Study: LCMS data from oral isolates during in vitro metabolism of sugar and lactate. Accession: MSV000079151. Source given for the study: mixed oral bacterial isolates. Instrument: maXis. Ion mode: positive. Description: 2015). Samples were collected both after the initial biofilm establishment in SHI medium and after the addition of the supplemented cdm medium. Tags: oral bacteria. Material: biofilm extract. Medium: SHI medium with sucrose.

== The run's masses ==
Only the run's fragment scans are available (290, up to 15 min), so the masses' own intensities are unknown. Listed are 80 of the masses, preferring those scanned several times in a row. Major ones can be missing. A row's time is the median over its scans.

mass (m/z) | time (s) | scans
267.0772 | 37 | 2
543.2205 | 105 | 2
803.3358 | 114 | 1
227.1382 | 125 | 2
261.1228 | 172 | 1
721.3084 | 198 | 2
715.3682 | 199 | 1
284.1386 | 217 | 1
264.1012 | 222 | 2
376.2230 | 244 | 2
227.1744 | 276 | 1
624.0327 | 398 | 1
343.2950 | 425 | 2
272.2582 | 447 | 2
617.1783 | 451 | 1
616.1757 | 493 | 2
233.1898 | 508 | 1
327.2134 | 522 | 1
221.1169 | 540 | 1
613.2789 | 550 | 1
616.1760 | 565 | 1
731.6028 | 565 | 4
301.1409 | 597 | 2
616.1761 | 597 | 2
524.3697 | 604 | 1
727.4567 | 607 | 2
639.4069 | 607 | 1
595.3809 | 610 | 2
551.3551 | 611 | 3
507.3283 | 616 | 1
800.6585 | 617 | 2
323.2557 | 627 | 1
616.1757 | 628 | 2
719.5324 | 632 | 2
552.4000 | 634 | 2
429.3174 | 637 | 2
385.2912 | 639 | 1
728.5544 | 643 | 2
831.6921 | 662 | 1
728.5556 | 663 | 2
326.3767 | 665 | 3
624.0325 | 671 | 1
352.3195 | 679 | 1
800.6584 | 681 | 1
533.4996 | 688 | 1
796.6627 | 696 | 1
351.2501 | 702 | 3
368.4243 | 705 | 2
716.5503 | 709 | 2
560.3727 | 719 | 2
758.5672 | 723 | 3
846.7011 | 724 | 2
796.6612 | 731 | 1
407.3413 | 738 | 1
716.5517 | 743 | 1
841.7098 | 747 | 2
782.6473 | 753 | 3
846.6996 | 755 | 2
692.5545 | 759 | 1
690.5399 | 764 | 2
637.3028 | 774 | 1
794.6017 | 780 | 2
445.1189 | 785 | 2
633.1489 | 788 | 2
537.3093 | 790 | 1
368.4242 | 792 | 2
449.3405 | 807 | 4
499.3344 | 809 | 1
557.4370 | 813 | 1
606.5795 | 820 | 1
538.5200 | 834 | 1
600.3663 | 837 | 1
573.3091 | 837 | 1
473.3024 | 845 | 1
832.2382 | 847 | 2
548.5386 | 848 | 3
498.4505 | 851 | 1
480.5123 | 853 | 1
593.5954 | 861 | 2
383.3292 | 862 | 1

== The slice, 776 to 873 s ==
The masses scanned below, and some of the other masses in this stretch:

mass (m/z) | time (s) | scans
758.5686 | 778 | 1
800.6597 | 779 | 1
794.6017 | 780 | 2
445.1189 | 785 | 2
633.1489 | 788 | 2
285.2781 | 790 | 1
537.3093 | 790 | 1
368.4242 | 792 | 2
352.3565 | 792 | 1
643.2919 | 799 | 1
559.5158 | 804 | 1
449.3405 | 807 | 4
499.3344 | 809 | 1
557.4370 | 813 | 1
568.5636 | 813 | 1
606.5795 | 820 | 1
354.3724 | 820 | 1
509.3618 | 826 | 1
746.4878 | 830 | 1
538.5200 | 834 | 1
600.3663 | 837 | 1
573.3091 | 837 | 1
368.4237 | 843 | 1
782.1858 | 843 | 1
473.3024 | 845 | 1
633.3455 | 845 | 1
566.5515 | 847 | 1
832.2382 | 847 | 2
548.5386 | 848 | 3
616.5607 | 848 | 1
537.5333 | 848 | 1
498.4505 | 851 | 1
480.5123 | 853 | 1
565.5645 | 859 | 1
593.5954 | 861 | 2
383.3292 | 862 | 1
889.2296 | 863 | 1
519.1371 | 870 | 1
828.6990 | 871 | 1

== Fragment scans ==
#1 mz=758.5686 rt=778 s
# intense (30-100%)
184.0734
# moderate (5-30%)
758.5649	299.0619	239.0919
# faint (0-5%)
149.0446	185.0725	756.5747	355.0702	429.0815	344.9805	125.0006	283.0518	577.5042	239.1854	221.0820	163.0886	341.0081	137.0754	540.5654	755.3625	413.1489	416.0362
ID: PC 34:2, C42H80NO8P, [M+H]+; phosphatidylcholine by its class-specific fragments.
Annotated peaks:
758.5649 precursor
239.0919 C12H15O5+
149.0446 C5H9O5+

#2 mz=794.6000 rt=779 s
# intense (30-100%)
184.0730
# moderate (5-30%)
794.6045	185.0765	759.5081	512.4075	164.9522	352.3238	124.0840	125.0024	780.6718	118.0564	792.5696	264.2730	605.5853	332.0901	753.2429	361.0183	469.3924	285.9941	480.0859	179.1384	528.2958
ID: Tentatively the lipid PC O-38:5 (C46H84NO7P, [M+H]+). A better scan would help confirm this.
Annotated peaks:
794.6045 precursor
605.5853 C40H77O3+
184.0730 C5H15NO4P+

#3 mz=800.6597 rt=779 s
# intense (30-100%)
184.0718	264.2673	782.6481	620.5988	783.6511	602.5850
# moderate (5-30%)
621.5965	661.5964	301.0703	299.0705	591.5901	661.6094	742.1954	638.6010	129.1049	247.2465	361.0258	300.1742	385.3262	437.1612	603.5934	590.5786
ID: ether phosphatidylcholine; PC O-38:2; C46H90NO7P; [M+H]+.
Annotated peaks:
782.6481 C46H89NO6P+ (loss of H2O)
621.5965 C44H77O+
620.5988 C40H78NO3+
602.5850 C40H76NO2+
591.5901 C43H75+
264.2673 C18H34N+
184.0718 C5H15NO4P+

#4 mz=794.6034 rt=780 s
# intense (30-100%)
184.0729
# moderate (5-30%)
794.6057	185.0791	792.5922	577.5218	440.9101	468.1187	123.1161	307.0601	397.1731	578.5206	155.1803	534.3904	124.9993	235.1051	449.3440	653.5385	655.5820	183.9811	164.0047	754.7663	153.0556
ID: Likely formula C46H84NO7P ([M+H]+, ion C46H85NO7P+).
Annotated peaks:
794.6057 precursor
578.5206 C33H73NO4P+
577.5218 C37H69O4+
534.3904 C28H57NO6P+
184.0729 C5H15NO4P+
155.1803 C11H23+
153.0556 C8H9O3+
124.9993 C2H6O4P+
123.1161 C9H15+

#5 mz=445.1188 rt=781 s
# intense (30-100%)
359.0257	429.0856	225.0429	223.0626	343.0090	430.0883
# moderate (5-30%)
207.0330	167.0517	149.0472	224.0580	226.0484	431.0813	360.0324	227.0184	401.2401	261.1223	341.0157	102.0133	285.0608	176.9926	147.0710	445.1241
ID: Reads as siloxane background ion. A better scan would help confirm this.

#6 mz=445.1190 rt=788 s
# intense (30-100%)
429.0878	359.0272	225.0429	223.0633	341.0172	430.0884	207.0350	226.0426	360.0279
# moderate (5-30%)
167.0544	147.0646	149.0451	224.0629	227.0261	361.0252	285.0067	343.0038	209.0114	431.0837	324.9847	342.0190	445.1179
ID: Reads as siloxane background ion.

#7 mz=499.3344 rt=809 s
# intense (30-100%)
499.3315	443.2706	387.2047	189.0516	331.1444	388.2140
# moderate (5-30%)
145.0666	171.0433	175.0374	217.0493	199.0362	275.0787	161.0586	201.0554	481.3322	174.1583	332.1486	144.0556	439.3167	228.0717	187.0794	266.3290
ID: Losses from the precursor: C4H8 to 443.2706. Small ions: 174.1583 C8H20N3O+. Formula: undetermined. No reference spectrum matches.

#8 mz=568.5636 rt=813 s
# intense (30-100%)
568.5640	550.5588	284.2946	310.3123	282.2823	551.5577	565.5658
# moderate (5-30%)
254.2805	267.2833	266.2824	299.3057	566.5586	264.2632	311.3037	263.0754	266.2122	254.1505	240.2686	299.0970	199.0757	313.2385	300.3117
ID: Formula candidates: C36H74NO3+ 0.25. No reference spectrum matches.

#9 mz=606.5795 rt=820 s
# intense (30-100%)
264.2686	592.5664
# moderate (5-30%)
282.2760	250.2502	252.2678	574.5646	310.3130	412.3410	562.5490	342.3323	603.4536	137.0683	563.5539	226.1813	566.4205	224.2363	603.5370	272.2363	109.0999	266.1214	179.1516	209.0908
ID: Probably Cer 39:2;O2, C39H75NO3, as [M+H]+.
Annotated peaks:
592.5664 C38H74NO3+ (loss of CH2)
562.5490 C37H72NO2+ (loss of C2H4O)
342.3323 C21H44NO2+
310.3130 C20H40NO+
282.2760 C18H36NO+
272.2363 C19H30N+
264.2686 C18H34N+
252.2678 C17H34N+
250.2502 C17H32N+
226.1813 C13H24NO2+
224.2363 C15H30N+
109.0999 C8H13+

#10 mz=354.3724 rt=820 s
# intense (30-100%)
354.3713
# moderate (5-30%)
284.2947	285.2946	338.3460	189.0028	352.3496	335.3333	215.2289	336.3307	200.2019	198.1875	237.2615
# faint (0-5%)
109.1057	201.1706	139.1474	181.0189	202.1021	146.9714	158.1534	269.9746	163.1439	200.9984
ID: Tentative composition C23H48NO+. A better scan would help confirm this.

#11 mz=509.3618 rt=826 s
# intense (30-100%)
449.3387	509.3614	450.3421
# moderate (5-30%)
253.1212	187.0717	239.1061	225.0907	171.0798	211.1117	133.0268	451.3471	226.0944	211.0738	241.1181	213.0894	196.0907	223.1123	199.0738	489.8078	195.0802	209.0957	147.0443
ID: Losses from the precursor: C2H4O2 to 449.3387. Formula candidates: C28H49N2O6+ 0.23. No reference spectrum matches.

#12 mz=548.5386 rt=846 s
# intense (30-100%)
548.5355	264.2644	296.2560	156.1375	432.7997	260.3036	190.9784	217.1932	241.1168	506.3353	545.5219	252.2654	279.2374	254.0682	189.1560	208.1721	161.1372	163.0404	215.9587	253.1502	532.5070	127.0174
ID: Tentative composition C36H70NO2+. A better scan would help confirm this. Much of the strong signal is not assigned to this ion.

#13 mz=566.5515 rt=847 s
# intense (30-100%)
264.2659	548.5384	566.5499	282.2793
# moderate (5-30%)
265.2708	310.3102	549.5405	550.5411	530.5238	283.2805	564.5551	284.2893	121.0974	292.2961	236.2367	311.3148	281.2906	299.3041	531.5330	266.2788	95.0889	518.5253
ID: Fragments are those of a ceramide. Mass fits Cer 18:1;O2/18:0, C36H71NO3, as [M+H]+.
Annotated peaks:
566.5499 precursor
548.5384 C36H70NO2+ (loss of H2O)
530.5238 C36H68NO+ (loss of 2 H2O)
518.5253 C35H68NO+ (loss of CH4O2)
310.3102 C20H40NO+
292.2961 C20H38N+
282.2793 C18H36NO+
264.2659 C18H34N+
236.2367 C16H30N+

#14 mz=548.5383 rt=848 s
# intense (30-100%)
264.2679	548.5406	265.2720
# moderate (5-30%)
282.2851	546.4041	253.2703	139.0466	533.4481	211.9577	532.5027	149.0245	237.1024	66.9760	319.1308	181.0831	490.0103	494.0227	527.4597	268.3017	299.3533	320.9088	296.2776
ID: Appears at about the same time as scan 13, and together they fit one molecule, C36H71NO3, as [M+H]+ there and [M+H-H2O]+ here. So this ion is probably C36H70NO2+.

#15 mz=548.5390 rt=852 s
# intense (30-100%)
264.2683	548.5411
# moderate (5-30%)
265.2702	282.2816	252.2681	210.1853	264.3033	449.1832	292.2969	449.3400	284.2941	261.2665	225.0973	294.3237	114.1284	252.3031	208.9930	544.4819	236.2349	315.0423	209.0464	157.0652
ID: Comes out with scan 13, and together they fit one molecule, C36H71NO3, as [M+H]+ there and [M+H-H2O]+ here. Level 3: Cer 18:1;O2/18:0 | C36H71NO3 | [M+H-H2O]+.
Annotated peaks:
548.5411 precursor
292.2969 C20H38N+
284.2941 C18H38NO+
282.2816 C18H36NO+
264.2683 C18H34N+
252.2681 C17H34N+
236.2349 C16H30N+
210.1853 C13H24NO+
114.1284 C7H16N+

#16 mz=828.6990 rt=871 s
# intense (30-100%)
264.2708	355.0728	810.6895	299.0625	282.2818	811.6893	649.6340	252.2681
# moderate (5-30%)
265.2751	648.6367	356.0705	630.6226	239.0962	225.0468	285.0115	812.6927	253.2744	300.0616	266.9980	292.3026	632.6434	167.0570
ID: Probably HexCer 42:1;O3, C48H93NO9, as [M+H]+.
Annotated peaks:
810.6895 C48H92NO8+ (loss of H2O)
648.6367 C46H82N+
630.6226 C42H80NO2+
292.3026 C20H38N+
282.2818 C18H36NO+
264.2708 C18H34N+
252.2681 C17H34N+

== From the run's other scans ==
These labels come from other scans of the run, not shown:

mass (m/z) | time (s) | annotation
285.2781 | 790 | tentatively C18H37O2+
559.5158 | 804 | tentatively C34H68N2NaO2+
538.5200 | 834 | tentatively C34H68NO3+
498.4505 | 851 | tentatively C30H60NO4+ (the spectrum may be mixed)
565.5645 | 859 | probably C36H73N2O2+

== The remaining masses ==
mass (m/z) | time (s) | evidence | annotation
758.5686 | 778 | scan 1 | PC 34:2, C42H80NO8P [M+H]+
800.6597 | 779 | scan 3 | PC O-38:2, C46H90NO7P [M+H]+
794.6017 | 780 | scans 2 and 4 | tentatively PC O-38:5, C46H84NO7P [M+H]+
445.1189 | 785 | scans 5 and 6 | probably a siloxane background ion
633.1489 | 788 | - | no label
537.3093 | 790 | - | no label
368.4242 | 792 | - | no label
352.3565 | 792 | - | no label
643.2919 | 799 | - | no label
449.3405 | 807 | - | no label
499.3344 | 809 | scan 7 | no label
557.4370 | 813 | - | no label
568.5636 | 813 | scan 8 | no label
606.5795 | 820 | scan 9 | likely Cer 39:2;O2, C39H75NO3 [M+H]+
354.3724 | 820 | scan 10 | tentatively C23H48NO+
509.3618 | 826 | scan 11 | no label
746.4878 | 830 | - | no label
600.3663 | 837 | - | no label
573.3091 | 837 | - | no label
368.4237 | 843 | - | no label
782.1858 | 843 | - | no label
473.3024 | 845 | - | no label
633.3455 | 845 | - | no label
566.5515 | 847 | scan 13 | Cer 18:1;O2/18:0, C36H71NO3 [M+H]+
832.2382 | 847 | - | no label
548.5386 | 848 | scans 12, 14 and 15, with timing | probably [M+H-H2O]+ of the molecule that gives 566.5515 (Cer 18:1;O2/18:0)
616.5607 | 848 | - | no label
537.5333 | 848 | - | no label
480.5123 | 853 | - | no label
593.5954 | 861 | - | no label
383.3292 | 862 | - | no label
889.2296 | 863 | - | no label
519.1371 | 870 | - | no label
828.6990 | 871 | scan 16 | likely HexCer 42:1;O3, C48H93NO9 [M+H]+

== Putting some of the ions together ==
- At 847 s, 2 masses probably come from one molecule, Cer 18:1;O2/18:0 (C36H71NO3): 566.5515 [M+H]+ and 548.5386 [M+H-H2O]+.